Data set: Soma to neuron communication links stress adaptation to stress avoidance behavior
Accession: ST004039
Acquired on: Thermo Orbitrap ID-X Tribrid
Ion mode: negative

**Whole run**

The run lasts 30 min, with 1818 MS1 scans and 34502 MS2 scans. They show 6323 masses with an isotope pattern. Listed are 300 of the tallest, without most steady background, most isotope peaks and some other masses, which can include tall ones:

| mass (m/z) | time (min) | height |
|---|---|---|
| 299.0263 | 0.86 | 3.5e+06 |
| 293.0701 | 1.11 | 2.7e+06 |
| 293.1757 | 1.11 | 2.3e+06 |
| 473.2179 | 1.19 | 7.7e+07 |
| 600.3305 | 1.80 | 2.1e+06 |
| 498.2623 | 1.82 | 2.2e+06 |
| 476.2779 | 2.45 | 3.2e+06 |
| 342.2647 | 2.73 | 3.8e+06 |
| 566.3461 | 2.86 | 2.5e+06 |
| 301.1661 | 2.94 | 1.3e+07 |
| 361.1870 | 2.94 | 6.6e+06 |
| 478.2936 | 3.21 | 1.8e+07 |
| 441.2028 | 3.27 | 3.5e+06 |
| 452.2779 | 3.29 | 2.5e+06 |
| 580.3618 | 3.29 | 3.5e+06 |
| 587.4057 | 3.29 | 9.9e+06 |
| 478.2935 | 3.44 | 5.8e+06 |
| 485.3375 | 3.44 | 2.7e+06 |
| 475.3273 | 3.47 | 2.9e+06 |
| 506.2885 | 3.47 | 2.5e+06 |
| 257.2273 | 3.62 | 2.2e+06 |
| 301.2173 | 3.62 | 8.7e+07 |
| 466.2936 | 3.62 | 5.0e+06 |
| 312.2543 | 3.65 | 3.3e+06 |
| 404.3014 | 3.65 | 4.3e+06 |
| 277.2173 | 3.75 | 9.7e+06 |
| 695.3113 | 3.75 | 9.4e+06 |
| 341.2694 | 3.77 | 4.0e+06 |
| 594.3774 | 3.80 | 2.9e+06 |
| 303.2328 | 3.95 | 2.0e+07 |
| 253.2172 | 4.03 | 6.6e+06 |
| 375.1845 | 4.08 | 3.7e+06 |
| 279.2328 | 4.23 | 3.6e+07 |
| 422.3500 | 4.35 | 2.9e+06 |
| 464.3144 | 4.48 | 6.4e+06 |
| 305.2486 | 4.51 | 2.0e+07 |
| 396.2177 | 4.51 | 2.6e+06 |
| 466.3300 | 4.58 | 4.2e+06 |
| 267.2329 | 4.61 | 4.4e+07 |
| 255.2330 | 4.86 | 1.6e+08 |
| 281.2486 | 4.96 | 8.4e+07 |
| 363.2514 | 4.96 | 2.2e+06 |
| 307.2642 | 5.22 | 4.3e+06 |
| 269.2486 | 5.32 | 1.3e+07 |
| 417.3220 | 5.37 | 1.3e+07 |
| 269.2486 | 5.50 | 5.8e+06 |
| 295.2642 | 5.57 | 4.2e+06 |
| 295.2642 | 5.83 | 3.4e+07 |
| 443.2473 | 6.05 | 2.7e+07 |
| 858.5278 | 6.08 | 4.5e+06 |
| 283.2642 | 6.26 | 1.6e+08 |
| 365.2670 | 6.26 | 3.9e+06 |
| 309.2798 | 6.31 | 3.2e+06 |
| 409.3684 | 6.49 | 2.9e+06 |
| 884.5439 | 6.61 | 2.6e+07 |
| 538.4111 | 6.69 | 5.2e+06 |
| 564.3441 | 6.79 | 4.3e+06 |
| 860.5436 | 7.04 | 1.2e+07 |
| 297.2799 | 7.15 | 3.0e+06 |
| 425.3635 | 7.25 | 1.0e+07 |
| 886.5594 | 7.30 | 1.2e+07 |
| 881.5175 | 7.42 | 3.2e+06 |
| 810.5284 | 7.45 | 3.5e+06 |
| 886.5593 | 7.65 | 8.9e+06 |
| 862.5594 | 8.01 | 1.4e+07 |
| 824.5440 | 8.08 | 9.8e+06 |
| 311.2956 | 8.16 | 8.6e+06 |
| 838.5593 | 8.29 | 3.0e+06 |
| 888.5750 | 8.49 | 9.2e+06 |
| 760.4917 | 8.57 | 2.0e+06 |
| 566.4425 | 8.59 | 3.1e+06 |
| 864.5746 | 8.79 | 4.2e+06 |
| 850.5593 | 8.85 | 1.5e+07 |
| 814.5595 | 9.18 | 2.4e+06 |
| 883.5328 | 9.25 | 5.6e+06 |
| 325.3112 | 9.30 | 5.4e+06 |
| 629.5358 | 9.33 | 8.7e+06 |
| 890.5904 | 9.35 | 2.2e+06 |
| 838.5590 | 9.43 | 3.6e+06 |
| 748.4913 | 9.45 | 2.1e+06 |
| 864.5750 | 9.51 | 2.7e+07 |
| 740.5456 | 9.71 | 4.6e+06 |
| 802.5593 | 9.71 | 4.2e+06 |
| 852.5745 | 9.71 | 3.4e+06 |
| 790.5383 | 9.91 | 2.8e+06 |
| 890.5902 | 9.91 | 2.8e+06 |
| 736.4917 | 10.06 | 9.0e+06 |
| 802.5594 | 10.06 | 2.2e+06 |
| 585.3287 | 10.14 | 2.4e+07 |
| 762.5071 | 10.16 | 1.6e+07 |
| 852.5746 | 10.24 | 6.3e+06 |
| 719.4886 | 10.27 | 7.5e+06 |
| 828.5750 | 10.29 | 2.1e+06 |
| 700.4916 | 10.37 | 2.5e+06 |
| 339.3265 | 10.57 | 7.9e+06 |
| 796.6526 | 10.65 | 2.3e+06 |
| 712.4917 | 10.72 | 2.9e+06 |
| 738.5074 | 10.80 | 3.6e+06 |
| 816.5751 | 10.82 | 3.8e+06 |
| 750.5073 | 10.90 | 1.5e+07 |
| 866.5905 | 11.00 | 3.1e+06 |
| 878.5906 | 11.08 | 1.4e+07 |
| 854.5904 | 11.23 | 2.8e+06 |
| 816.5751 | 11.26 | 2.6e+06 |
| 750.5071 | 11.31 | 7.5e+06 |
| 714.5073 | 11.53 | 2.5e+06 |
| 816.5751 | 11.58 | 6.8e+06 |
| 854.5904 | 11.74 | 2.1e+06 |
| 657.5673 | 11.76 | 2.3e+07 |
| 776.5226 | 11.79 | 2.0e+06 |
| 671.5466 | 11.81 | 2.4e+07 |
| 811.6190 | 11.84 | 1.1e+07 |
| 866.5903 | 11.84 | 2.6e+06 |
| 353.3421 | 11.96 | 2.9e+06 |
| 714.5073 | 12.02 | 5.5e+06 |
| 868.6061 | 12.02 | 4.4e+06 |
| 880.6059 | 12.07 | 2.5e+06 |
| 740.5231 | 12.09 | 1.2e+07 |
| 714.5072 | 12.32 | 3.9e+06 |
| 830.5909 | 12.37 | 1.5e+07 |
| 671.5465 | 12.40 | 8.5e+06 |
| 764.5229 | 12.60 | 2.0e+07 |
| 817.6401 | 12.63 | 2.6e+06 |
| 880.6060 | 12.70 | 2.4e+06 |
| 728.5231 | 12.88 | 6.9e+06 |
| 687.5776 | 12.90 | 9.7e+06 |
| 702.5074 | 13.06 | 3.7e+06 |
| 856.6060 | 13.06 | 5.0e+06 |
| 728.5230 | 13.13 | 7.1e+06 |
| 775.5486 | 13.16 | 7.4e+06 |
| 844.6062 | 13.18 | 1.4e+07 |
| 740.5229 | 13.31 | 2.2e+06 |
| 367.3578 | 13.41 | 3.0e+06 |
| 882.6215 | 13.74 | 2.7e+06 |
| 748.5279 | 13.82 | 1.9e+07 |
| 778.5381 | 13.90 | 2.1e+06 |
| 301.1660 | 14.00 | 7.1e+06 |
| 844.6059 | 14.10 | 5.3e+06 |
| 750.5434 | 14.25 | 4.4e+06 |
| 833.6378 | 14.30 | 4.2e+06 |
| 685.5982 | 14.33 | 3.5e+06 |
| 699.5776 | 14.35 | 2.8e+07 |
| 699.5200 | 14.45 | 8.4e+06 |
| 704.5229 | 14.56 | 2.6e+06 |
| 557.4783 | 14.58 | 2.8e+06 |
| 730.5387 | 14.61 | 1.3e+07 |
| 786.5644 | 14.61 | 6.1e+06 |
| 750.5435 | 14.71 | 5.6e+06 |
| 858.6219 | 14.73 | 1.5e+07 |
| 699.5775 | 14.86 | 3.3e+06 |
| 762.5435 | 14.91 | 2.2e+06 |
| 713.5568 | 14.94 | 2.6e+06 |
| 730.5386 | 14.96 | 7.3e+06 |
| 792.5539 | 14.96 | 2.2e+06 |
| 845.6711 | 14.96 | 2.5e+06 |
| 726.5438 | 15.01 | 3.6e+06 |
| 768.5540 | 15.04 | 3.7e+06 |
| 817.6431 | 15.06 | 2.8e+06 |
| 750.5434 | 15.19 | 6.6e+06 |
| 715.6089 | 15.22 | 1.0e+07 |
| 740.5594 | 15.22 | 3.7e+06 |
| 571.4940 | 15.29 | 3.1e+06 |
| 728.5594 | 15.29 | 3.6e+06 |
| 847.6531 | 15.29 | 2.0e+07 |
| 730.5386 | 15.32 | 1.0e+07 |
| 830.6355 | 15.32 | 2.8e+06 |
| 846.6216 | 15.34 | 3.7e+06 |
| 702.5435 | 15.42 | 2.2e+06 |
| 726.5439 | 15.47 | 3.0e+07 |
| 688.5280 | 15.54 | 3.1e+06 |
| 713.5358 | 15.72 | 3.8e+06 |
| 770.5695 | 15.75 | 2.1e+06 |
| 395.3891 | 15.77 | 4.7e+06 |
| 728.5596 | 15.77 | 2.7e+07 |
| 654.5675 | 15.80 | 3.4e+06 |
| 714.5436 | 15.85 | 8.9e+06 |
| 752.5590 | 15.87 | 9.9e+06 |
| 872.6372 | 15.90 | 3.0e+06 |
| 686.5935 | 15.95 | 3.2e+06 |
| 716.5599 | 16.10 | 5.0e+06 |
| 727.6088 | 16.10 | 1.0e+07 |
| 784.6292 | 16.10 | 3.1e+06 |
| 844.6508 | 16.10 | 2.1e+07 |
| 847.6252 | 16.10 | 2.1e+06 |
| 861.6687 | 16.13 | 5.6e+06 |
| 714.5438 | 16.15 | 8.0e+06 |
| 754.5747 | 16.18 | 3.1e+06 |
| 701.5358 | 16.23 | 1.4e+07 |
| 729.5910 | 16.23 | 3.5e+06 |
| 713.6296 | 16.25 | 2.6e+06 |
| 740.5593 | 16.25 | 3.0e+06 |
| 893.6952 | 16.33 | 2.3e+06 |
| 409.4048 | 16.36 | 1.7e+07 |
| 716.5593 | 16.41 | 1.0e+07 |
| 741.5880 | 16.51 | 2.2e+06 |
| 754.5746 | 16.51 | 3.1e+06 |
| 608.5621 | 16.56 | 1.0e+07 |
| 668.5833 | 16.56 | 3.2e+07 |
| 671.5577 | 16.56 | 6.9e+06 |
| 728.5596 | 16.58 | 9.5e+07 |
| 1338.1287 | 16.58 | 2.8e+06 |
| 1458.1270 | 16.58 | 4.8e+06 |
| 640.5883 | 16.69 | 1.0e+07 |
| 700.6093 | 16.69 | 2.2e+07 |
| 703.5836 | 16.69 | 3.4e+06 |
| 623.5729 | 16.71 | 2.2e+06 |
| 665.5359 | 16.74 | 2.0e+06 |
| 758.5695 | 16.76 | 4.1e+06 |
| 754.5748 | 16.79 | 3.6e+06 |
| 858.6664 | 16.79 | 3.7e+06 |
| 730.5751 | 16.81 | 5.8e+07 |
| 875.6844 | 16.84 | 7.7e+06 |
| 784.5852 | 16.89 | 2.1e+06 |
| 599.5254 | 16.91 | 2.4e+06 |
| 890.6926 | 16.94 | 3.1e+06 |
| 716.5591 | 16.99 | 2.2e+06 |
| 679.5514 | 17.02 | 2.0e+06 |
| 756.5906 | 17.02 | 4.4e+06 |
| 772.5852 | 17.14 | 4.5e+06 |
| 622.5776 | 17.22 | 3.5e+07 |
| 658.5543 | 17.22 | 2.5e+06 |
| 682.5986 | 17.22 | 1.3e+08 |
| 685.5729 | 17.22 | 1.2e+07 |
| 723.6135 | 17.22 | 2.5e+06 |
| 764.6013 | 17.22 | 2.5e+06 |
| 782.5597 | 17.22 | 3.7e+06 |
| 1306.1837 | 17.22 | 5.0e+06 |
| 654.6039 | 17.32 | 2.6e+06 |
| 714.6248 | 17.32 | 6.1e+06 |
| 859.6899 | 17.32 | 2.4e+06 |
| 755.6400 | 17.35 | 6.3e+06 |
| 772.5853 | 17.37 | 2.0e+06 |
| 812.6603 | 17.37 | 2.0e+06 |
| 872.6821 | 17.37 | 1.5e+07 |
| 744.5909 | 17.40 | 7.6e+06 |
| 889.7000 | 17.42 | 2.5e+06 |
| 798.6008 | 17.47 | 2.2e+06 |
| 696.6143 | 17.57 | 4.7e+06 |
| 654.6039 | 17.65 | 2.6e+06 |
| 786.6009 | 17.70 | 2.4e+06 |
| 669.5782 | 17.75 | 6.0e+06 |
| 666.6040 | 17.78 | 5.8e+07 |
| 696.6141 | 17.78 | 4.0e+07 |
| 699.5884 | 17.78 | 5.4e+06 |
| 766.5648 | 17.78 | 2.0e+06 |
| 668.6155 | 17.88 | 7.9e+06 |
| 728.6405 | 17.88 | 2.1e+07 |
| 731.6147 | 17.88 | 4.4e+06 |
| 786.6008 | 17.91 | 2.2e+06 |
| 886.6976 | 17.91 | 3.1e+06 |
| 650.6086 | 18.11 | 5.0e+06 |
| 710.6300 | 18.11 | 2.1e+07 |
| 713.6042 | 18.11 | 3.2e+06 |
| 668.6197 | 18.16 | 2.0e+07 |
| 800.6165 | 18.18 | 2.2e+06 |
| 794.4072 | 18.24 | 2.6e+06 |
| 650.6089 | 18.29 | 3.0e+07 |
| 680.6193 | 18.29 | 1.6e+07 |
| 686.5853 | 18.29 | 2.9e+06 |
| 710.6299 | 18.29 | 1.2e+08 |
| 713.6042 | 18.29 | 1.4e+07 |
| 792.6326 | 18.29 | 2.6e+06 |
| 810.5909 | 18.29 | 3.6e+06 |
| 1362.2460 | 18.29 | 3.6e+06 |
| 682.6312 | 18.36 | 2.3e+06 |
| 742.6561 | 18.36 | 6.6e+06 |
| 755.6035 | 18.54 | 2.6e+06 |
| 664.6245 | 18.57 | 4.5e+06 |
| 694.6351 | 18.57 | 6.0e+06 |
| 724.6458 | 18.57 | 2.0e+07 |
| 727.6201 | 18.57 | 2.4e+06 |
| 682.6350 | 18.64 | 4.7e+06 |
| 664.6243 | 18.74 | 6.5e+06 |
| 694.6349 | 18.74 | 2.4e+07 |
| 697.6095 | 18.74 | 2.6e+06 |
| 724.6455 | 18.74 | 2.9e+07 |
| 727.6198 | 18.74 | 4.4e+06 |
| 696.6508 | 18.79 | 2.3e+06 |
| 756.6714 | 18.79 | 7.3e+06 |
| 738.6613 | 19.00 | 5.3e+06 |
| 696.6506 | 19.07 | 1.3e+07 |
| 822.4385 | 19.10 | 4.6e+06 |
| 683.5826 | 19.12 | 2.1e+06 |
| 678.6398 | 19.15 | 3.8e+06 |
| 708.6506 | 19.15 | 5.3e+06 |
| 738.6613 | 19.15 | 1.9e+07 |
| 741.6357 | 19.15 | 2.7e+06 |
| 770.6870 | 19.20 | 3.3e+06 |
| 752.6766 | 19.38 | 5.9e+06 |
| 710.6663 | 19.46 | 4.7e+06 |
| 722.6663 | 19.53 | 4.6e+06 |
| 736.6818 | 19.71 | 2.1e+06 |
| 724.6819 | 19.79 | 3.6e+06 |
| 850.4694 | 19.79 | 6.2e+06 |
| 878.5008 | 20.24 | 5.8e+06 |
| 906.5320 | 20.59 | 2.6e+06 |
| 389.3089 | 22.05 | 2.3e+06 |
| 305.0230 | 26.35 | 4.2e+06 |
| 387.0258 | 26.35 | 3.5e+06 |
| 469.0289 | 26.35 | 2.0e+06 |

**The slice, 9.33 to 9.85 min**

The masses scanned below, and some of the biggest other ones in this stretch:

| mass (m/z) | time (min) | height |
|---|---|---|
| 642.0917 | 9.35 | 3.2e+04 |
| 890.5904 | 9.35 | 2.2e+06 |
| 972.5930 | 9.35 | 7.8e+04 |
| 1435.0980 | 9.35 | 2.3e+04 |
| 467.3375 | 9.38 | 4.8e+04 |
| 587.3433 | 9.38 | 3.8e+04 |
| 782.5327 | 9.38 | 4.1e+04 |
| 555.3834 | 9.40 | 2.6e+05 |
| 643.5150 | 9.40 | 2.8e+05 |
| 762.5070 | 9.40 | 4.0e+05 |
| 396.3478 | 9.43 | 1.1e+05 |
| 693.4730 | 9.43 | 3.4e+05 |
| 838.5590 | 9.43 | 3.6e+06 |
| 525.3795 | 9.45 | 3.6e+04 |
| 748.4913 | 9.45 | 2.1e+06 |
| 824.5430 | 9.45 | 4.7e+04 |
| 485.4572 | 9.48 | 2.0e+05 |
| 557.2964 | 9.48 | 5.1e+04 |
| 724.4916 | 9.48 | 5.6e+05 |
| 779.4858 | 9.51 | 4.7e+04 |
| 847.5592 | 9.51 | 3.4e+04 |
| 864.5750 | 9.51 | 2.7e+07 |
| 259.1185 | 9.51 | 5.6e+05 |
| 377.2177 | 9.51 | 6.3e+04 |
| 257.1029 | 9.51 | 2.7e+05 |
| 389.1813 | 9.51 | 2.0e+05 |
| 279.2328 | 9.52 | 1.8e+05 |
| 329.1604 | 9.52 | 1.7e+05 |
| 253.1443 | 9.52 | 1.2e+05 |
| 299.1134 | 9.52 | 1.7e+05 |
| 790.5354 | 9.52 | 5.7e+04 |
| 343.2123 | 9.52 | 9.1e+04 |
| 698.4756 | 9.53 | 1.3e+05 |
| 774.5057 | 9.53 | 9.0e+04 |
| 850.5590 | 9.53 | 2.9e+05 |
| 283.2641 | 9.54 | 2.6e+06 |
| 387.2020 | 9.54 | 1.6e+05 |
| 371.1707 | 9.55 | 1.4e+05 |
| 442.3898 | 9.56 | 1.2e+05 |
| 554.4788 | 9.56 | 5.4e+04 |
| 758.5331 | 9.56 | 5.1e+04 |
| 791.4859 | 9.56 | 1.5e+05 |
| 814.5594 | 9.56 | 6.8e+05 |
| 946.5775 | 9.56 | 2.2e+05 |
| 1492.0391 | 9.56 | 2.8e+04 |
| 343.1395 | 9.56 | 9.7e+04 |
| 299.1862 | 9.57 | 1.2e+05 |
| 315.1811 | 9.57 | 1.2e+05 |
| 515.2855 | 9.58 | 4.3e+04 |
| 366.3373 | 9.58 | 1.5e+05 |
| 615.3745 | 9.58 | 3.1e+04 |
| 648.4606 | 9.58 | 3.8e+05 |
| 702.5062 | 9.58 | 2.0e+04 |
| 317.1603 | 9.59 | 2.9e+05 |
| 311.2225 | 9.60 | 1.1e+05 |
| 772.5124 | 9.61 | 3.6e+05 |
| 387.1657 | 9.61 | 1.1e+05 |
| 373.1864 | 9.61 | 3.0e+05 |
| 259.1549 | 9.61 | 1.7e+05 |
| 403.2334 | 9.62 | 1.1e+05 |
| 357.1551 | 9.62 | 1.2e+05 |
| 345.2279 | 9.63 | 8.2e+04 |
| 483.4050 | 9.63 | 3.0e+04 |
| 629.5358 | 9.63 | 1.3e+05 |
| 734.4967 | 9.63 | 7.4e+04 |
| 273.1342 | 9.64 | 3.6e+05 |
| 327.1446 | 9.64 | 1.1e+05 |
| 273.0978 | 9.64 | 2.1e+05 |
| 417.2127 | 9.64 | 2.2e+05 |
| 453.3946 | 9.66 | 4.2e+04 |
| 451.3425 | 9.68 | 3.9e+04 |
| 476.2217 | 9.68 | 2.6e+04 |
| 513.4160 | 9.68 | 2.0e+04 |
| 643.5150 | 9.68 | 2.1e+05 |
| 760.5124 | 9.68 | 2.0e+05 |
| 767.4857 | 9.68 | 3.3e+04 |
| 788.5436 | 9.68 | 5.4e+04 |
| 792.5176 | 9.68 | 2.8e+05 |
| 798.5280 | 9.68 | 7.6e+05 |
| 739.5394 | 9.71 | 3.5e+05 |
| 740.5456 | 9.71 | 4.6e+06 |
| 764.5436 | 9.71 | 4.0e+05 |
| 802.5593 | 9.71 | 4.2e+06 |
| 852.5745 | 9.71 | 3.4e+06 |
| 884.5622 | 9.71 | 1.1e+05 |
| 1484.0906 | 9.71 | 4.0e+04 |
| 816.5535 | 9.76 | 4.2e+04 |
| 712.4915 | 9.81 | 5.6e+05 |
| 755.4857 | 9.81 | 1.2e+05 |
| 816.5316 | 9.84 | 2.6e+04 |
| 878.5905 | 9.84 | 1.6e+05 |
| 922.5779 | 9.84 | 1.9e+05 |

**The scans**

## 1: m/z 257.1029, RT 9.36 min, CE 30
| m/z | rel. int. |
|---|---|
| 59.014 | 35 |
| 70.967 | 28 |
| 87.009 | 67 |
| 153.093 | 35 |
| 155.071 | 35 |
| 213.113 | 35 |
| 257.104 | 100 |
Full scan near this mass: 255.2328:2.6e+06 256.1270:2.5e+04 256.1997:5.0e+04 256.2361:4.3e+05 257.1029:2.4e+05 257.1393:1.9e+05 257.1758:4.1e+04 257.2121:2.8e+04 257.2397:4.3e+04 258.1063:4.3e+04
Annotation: The ion is C12H17O6-. Confidence 0.97.

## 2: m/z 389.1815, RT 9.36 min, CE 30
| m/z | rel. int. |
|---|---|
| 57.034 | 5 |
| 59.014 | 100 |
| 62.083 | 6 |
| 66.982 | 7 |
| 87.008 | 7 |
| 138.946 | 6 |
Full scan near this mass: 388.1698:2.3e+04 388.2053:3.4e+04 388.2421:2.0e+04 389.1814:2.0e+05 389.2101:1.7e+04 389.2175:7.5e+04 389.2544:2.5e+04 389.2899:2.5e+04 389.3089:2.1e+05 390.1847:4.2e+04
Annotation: The ion is C18H29O9-. Confidence 0.99.

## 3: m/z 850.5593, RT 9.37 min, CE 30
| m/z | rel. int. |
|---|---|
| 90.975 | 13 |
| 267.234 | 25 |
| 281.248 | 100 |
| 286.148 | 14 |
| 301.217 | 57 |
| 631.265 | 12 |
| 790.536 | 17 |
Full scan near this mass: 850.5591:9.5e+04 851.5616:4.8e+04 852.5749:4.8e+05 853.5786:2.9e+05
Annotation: Level 3: PC 18:1_20:5 | C46H80NO8P | [M+HCOO]-. Chain lengths come from the fragments; sn-positions and double-bond positions are open.

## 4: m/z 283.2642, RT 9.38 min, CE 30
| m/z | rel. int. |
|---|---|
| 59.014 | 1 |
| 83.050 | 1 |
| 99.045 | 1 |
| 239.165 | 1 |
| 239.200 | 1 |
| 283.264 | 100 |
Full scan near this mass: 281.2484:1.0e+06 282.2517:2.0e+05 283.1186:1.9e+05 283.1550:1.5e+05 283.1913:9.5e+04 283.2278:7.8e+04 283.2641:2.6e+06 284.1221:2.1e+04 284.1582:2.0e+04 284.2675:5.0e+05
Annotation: The ion is C18H35O2-. Possibly formed in the source. Confidence 0.99.

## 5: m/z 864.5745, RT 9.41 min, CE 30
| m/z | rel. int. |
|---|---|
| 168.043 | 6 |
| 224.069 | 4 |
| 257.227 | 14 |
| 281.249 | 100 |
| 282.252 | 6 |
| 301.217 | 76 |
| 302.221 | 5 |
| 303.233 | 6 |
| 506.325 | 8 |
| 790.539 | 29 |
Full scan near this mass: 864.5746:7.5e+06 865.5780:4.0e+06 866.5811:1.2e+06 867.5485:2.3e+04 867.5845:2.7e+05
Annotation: Level 3: PC 18:1_20:5 | C46H80NO8P | [M+CH3COO]-. Chain lengths come from the fragments; sn-positions and double-bond positions are open.

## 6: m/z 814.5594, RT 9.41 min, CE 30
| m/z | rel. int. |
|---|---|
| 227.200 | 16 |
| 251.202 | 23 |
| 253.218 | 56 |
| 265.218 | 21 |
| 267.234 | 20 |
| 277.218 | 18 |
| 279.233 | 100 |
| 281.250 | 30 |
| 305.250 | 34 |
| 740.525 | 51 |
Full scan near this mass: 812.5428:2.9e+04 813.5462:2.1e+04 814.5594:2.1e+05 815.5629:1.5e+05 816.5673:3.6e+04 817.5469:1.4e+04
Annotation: Lipid: PC 34:3 (C42H78NO8P, [M+CH3COO]-). Only the total of carbons and double bonds is known.

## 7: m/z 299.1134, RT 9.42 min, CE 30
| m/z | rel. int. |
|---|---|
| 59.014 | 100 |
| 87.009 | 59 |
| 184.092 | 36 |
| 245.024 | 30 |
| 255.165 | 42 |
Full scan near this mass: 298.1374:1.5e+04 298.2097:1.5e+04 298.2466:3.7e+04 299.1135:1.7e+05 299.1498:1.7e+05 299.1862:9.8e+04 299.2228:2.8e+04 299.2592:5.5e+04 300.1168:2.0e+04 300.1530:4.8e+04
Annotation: The ion is C14H19O7-. Confidence 0.90.

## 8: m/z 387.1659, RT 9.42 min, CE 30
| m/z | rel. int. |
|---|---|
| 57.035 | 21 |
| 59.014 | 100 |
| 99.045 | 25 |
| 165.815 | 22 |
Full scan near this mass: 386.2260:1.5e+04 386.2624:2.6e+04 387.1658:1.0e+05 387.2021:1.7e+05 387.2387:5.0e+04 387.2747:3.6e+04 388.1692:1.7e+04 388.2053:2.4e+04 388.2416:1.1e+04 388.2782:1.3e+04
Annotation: The ion is C18H27O9-. Confidence 0.97.

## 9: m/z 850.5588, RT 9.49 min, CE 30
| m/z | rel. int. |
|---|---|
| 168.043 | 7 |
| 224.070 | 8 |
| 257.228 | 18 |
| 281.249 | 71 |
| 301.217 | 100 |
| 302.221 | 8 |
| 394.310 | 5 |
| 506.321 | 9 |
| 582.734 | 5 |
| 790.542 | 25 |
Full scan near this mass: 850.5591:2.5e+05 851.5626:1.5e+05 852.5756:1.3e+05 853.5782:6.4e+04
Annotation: [M+HCOO]- of PC 18:1_20:5, C46H80NO8P (rule-based lipid annotation). Chain lengths come from the fragments; sn-positions and double-bond positions are open.

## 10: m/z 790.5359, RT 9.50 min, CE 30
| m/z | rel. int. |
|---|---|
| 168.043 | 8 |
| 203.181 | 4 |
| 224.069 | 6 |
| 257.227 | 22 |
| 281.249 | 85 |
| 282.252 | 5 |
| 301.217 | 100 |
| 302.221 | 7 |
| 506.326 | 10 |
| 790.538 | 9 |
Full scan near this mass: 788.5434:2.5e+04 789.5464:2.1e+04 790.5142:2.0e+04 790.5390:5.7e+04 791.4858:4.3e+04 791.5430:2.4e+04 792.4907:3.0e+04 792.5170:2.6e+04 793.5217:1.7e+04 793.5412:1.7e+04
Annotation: The ion is C45H77NO8P-. Confidence 1.00. Likely class: Glycerophospholipids.

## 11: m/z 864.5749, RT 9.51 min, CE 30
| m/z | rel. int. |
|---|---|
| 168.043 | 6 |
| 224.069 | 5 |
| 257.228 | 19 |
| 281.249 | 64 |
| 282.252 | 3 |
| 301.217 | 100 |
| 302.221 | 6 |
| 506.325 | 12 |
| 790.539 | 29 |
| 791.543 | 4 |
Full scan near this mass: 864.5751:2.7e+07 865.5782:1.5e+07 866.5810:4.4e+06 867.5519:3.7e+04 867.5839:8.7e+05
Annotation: [M+CH3COO]- of PC 18:1_20:5, C46H80NO8P (rule-based lipid annotation). Chain lengths come from the fragments; sn-positions and double-bond positions are open.

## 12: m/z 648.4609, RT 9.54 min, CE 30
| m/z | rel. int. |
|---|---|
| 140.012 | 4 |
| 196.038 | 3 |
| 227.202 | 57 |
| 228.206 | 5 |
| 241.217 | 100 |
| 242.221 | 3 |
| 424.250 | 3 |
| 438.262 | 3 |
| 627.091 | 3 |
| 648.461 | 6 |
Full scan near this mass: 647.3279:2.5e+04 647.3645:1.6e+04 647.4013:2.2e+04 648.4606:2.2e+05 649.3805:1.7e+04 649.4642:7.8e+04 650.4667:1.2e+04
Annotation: phosphatidylethanolamine; PE 14:0_15:0; C34H68NO8P; [M-H]-. Branching and the place of the chain on the backbone are not determined.

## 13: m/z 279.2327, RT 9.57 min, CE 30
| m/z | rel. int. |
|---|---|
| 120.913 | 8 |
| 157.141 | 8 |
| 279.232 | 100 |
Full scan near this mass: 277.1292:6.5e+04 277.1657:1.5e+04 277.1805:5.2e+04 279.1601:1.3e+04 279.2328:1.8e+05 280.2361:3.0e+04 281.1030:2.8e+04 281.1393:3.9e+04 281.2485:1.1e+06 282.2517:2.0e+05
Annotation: Tentative composition C18H31O2-. A better scan would help confirm this.

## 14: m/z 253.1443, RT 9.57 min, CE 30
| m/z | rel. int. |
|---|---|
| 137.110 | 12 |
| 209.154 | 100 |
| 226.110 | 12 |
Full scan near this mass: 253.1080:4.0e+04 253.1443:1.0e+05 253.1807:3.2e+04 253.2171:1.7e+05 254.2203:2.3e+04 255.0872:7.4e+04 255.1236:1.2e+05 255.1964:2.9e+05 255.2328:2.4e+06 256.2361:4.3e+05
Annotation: Precursor loses CO2 to 209.154. Ion C14H21O4-, likely [M-H]- of C14H22O4; structure open. Confidence 0.88. The spectrum may be mixed.
Ranked candidates for C14H22O4 [M-H]-: C=C1C(=O)OC(CCCCCCCC)C1C(=O)O: 0.26 | 4-methyl-2-octyl-5-oxo-2H-furan-3-carboxylic acid, CCCCCCCCC1OC(=O)C(C)=C1C(=O)O: 0.04 | not listed: 0.70

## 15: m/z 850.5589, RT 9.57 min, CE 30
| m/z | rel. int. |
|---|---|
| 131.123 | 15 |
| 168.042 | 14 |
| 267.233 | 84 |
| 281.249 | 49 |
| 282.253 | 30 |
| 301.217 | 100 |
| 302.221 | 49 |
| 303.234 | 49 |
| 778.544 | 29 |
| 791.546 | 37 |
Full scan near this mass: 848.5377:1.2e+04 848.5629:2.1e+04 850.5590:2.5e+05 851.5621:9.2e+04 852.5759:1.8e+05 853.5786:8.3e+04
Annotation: Ion C47H81NO10P-, likely [M+CH3COO]- of C45H78NO8P; structure open. Confidence 0.73. Likely class: Glycerophospholipids.

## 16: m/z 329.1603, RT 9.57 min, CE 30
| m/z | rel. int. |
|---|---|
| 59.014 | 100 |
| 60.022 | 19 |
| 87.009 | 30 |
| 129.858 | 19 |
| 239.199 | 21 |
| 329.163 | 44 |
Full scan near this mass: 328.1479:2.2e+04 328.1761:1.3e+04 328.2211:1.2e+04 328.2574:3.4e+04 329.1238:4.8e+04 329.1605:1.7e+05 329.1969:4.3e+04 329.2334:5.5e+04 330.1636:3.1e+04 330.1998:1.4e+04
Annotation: Tentative composition C16H25O7-. Confidence 0.87.

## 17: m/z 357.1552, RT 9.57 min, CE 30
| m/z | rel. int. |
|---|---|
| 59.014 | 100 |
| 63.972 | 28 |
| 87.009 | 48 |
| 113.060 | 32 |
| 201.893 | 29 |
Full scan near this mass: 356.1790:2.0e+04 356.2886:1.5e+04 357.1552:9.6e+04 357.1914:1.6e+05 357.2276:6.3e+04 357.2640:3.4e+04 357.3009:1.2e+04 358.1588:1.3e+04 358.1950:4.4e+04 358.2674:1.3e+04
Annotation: Tentative composition C17H25O8-. Confidence 0.77. The spectrum may be mixed.

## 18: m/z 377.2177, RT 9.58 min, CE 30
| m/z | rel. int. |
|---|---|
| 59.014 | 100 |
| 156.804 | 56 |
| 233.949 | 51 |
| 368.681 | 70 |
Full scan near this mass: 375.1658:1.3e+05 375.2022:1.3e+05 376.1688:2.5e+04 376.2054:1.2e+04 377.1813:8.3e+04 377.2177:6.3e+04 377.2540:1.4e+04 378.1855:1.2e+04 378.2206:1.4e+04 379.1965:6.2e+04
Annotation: Tentative composition C18H33O8-. Some main peaks are unassigned, so the spectrum may be mixed. The spectrum may be mixed.

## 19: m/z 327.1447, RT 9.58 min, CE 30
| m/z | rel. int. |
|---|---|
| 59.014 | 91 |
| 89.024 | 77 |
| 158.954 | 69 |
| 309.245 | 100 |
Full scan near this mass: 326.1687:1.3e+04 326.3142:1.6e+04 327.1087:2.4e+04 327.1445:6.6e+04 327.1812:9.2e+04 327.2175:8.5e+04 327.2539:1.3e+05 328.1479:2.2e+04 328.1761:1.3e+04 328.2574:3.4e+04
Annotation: Tentative composition C16H23O7-. The spectrum may be mixed.

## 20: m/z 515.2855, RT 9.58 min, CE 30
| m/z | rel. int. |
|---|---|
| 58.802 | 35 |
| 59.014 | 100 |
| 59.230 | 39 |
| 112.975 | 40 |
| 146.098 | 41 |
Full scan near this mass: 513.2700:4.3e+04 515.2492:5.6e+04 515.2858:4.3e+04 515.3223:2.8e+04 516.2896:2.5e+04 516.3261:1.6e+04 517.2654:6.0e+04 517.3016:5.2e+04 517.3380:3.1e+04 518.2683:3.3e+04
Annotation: Tentative composition C26H43O10-. Some main peaks are unassigned, so the spectrum may be mixed. The spectrum may be mixed.

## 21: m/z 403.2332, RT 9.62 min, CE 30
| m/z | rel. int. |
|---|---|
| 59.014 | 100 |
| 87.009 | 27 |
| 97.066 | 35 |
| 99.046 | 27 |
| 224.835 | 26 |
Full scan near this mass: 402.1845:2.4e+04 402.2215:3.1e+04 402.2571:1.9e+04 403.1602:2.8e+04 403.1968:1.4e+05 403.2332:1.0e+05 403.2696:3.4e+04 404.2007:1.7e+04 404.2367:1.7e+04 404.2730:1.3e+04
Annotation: The ion is C20H35O8-. Confidence 0.97.

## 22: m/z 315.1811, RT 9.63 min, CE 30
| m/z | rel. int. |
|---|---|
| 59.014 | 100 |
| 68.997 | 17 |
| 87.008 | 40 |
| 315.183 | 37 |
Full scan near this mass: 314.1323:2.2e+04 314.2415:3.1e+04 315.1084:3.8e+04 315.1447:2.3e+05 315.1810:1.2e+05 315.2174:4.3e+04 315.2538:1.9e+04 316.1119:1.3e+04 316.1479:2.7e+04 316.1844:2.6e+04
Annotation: The ion is C16H27O6-. Confidence 0.93.

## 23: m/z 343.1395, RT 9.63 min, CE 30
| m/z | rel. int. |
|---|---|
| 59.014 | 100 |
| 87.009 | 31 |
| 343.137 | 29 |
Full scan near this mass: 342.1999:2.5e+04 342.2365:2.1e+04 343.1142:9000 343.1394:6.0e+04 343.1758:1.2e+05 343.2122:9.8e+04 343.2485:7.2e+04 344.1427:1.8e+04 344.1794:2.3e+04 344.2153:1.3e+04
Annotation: The ion is C16H23O8-. Confidence 0.98.

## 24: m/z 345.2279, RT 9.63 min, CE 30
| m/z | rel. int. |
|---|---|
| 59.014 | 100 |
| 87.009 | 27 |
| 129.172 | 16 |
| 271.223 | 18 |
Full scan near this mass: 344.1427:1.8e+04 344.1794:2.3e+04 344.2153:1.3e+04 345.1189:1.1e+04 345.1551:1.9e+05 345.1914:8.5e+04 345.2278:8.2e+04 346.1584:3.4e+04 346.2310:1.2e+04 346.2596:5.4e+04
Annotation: The ion is C18H33O6-. Confidence 0.99.

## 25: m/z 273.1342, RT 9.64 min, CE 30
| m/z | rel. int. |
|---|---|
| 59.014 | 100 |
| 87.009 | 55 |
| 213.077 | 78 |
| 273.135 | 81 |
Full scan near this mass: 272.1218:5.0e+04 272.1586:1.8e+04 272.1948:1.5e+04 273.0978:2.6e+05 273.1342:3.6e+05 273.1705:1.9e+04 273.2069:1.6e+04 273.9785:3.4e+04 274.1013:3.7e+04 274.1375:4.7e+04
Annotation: The ion is C13H21O6-. Confidence 0.99.

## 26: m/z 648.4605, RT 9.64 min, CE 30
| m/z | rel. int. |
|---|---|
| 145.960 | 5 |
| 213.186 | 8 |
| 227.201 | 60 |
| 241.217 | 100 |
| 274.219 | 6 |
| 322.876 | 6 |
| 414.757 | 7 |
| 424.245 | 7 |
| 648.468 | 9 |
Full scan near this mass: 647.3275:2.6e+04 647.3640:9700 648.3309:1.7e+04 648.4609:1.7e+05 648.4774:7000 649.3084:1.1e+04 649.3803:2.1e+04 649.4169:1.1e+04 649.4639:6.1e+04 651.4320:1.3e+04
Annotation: Ion C34H67NO8P-, likely [M-H]- of C34H68NO8P; structure open. Confidence 0.98. Likely class: Glycerophospholipids.

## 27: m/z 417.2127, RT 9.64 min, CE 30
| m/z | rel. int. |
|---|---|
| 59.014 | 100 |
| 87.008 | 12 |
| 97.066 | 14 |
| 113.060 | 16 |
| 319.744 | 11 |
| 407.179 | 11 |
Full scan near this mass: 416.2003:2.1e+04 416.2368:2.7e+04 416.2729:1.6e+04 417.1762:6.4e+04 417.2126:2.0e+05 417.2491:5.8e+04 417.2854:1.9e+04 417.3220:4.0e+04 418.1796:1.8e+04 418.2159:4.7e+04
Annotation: The ion is C20H33O9-. Confidence 0.97.

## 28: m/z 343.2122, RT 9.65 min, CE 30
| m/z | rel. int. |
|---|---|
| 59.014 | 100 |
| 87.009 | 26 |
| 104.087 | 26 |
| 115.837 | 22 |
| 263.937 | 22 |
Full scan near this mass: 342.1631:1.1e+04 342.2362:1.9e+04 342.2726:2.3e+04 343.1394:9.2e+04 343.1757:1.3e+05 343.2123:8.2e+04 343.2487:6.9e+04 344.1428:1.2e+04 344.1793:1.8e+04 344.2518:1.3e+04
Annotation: The ion is C18H31O6-. Confidence 0.98.

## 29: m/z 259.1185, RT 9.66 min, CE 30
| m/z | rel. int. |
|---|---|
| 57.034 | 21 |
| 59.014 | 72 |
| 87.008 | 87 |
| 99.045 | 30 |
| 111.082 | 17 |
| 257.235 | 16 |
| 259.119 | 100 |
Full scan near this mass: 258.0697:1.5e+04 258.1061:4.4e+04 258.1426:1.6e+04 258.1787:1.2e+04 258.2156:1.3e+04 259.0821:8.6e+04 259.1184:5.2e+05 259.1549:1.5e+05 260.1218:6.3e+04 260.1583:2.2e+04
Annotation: The ion is C12H19O6-. Confidence 1.00.

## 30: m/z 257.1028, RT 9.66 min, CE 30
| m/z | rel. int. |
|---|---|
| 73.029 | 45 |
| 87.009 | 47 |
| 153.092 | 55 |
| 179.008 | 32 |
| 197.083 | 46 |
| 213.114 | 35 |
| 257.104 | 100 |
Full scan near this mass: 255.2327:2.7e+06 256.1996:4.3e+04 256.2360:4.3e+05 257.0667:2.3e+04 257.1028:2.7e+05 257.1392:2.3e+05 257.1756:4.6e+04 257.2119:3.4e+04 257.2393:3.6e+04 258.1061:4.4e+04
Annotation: Precursor loses CO2 to 213.114. Tentative composition C12H17O6-. Confidence 0.82. The spectrum may be mixed.

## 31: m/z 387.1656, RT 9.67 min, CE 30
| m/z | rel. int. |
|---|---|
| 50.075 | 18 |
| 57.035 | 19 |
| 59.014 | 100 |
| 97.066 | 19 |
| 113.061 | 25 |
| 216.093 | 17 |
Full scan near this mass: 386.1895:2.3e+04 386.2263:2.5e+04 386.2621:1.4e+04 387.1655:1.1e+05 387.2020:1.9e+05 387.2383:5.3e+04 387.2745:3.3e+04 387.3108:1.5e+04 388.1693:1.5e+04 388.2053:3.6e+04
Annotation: The ion is C18H27O9-. Confidence 0.99.

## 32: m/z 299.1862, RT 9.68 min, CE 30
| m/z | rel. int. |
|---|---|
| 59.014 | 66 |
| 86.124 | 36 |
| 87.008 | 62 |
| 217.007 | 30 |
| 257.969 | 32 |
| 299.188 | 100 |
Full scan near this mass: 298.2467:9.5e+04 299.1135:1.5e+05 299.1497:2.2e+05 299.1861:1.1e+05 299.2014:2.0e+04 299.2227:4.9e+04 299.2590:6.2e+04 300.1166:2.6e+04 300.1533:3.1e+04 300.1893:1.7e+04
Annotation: The ion is C16H27O5-. Confidence 0.92.

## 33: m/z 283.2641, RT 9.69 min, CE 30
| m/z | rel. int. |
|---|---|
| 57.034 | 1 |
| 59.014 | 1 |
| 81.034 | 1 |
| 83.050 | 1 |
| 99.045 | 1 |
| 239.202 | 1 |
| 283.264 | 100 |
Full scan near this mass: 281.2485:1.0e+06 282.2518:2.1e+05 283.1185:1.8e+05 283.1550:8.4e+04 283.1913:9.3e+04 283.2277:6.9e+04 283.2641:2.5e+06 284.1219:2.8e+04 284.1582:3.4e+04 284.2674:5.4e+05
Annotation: The ion is C18H35O2-. Confidence 1.00. Likely class: Fatty Acyls. Possibly formed in the source.

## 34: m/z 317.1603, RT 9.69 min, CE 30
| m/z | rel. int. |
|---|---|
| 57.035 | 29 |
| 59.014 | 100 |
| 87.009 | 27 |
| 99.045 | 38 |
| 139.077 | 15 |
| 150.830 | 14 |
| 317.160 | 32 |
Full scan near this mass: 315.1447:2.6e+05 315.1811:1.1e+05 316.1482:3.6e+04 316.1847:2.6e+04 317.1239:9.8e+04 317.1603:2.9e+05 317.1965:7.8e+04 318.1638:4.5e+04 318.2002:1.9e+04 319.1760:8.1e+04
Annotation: The ion is C15H25O7-. Confidence 0.92.

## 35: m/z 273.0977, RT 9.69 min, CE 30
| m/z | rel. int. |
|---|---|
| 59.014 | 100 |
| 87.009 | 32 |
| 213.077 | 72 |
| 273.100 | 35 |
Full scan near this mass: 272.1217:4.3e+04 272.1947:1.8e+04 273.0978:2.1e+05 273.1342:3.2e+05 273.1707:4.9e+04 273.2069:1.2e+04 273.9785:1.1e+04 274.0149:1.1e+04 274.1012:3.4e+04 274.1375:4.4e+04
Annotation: The ion is C12H17O7-. Confidence 0.99.

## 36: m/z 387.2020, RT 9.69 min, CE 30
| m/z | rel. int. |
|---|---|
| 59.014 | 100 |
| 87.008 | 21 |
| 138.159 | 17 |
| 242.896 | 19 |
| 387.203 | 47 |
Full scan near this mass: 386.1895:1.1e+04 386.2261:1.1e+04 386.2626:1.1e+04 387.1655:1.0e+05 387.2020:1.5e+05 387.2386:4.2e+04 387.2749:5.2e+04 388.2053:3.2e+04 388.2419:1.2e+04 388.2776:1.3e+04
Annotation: The ion is C19H31O8-. Confidence 0.98.

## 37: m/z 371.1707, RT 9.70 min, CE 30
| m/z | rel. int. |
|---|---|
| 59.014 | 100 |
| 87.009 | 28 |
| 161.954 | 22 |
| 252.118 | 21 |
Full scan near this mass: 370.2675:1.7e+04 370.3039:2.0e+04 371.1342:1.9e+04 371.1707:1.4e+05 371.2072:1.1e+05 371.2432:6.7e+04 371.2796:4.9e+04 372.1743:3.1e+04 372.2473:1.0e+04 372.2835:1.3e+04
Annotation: The ion is C18H27O8-. Confidence 0.90.

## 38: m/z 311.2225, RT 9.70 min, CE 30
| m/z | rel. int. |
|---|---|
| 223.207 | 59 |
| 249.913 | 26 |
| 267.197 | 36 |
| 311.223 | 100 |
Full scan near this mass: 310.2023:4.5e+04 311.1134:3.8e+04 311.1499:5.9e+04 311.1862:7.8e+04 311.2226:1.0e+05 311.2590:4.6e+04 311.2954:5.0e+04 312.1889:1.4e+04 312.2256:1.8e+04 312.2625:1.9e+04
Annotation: The ion is C18H31O4-. Confidence 0.98.

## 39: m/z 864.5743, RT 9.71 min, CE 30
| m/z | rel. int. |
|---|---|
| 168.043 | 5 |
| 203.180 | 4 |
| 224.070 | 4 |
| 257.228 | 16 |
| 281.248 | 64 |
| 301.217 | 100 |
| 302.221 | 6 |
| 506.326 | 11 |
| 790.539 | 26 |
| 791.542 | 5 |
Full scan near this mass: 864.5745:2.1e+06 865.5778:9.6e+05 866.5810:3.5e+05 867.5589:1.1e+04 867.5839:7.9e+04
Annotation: Level 3: PC 18:1_20:5 | C46H80NO8P | [M+CH3COO]-.

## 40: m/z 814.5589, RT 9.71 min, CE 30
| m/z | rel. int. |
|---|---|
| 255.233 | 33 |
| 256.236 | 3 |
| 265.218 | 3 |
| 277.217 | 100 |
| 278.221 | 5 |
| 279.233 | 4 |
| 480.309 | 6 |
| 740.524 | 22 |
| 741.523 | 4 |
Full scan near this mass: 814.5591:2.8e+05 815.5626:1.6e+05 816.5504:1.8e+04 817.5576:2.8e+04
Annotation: phosphatidylcholine; PC 16:0_18:3; C42H78NO8P; [M+CH3COO]-.

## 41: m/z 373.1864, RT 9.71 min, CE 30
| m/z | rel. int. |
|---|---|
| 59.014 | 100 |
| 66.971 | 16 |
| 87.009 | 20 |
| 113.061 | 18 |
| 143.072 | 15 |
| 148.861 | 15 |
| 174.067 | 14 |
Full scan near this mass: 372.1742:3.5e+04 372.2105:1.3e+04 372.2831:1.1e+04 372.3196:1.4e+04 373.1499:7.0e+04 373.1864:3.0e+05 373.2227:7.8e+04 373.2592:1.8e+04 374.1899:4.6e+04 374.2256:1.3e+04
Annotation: The ion is C18H29O8-. Confidence 0.98.

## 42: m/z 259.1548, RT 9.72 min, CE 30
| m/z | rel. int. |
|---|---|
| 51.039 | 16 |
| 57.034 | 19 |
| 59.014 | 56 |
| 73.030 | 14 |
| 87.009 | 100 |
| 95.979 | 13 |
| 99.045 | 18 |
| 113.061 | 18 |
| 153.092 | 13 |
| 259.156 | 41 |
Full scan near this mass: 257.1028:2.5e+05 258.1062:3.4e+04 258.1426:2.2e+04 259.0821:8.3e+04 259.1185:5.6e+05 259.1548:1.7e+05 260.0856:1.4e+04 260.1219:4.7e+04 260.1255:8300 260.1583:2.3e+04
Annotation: The ion is C13H23O5-. Confidence 0.99.

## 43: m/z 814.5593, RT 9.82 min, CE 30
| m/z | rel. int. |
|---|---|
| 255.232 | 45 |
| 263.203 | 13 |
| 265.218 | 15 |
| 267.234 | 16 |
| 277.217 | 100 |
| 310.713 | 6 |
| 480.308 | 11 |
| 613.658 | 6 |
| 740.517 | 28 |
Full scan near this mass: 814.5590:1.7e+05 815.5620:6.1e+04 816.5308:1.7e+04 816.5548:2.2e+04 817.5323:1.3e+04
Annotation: Ion C44H81NO10P-, likely [M+CH3COO]- of C42H78NO8P; structure open. Confidence 0.95. Likely class: Glycerophospholipids.

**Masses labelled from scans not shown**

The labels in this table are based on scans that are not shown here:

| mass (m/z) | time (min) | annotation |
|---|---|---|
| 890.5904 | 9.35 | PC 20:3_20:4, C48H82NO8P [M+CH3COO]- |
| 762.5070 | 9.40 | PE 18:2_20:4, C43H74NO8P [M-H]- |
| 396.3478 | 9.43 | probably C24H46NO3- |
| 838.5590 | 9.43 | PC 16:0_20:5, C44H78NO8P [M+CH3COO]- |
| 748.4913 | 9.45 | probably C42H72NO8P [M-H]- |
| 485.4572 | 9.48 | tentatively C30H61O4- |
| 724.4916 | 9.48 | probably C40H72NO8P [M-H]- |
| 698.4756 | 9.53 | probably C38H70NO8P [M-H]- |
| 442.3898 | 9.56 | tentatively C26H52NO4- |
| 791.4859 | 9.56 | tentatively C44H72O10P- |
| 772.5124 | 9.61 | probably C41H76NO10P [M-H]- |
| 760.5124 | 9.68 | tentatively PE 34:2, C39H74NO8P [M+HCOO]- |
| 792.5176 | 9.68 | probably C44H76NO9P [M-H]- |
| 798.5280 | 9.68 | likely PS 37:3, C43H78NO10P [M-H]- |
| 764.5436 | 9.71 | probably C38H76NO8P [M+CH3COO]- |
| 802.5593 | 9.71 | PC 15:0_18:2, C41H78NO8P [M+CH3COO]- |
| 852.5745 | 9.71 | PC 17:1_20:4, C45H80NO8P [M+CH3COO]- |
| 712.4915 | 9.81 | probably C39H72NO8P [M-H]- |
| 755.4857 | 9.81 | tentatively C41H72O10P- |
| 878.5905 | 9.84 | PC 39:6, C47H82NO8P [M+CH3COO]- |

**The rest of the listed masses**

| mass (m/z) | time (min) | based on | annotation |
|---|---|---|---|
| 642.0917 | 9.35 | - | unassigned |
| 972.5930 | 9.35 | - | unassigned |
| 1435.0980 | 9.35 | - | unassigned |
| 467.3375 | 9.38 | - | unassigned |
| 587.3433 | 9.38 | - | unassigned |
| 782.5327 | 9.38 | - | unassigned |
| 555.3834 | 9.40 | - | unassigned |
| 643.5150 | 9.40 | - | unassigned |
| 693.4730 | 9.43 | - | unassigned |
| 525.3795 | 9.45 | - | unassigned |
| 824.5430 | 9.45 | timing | probably [M+HCOO]- of the molecule that gives 838.5590 (PC 16:0_20:5) |
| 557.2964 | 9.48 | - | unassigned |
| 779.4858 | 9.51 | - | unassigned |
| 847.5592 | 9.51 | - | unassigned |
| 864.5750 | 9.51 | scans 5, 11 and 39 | PC 18:1_20:5, C46H80NO8P [M+CH3COO]- |
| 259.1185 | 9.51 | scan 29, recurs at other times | C12H19O6- (perhaps background, or a peak's tail) |
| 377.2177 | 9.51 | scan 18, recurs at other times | tentatively C18H33O8- (the spectrum may be mixed) (perhaps background, or a peak's tail) |
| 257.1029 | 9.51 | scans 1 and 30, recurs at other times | C12H17O6- (perhaps background, or a peak's tail) |
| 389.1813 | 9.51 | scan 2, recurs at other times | C18H29O9- (perhaps background, or a peak's tail) |
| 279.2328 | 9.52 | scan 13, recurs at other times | tentatively C18H31O2- (perhaps background, or a peak's tail) |
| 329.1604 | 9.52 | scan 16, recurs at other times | tentatively C16H25O7- (perhaps background, or a peak's tail) |
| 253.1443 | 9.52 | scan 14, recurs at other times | probably C14H22O4 [M-H]- (the spectrum may be mixed) (perhaps background, or a peak's tail) |
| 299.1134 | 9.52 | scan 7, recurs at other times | C14H19O7- (perhaps background, or a peak's tail) |
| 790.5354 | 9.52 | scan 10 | C45H77NO8P- |
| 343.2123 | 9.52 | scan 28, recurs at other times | C18H31O6- (perhaps background, or a peak's tail) |
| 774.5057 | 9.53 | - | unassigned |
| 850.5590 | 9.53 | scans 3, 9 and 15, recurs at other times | PC 18:1_20:5, C46H80NO8P [M+HCOO]- (perhaps background, or a peak's tail) |
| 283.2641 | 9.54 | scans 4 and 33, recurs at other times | C18H35O2- (perhaps background, or a peak's tail) |
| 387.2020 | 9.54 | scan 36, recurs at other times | C19H31O8- (perhaps background, or a peak's tail) |
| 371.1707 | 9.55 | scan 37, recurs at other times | C18H27O8- (perhaps background, or a peak's tail) |
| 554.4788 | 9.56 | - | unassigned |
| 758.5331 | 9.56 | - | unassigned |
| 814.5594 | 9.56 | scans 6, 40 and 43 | PC 34:3, C42H78NO8P [M+CH3COO]- |
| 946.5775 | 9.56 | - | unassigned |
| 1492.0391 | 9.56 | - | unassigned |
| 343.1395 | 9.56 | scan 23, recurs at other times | C16H23O8- (perhaps background, or a peak's tail) |
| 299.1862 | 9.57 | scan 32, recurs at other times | C16H27O5- (perhaps background, or a peak's tail) |
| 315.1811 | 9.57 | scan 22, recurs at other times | C16H27O6- (perhaps background, or a peak's tail) |
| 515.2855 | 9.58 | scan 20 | tentatively C26H43O10- (the spectrum may be mixed) |
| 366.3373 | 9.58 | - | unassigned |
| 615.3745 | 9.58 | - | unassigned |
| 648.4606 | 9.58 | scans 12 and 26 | PE 14:0_15:0, C34H68NO8P [M-H]- |
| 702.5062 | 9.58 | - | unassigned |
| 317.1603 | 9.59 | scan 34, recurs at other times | C15H25O7- (perhaps background, or a peak's tail) |
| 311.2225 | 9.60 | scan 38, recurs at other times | C18H31O4- (perhaps background, or a peak's tail) |
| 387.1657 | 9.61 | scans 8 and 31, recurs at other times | C18H27O9- (perhaps background, or a peak's tail) |
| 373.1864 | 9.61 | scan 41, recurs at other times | C18H29O8- (perhaps background, or a peak's tail) |
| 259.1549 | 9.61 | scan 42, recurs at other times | C13H23O5- (perhaps background, or a peak's tail) |
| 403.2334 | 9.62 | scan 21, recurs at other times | C20H35O8- (perhaps background, or a peak's tail) |
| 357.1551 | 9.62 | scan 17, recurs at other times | tentatively C17H25O8- (the spectrum may be mixed) (perhaps background, or a peak's tail) |
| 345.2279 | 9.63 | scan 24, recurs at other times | C18H33O6- (perhaps background, or a peak's tail) |
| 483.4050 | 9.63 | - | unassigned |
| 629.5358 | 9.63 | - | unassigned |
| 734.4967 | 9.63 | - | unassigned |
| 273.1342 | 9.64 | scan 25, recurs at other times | C13H21O6- (perhaps background, or a peak's tail) |
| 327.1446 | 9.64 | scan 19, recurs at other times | tentatively C16H23O7- (the spectrum may be mixed) (perhaps background, or a peak's tail) |
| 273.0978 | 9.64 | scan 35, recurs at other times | C12H17O7- (perhaps background, or a peak's tail) |
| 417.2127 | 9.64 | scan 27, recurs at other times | C20H33O9- (perhaps background, or a peak's tail) |
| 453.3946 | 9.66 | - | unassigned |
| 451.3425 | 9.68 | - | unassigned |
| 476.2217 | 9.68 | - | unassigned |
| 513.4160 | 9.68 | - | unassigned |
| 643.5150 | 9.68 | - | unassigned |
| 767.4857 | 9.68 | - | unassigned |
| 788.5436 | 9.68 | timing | probably [M+HCOO]- of the molecule that gives 802.5593 (PC 15:0_18:2) |
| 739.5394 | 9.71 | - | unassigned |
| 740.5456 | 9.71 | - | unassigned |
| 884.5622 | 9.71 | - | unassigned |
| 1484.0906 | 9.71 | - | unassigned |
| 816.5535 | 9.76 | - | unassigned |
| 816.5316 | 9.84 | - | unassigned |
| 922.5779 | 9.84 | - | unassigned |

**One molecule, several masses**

- At 9.43 min, 2 masses probably come from one molecule, PC 16:0_20:5 (C44H78NO8P): 838.5590 [M+CH3COO]- and 824.5430 [M+HCOO]-.
- At 9.71 min, 2 masses probably come from one molecule, PC 15:0_18:2 (C41H78NO8P): 802.5593 [M+CH3COO]- and 788.5436 [M+HCOO]-.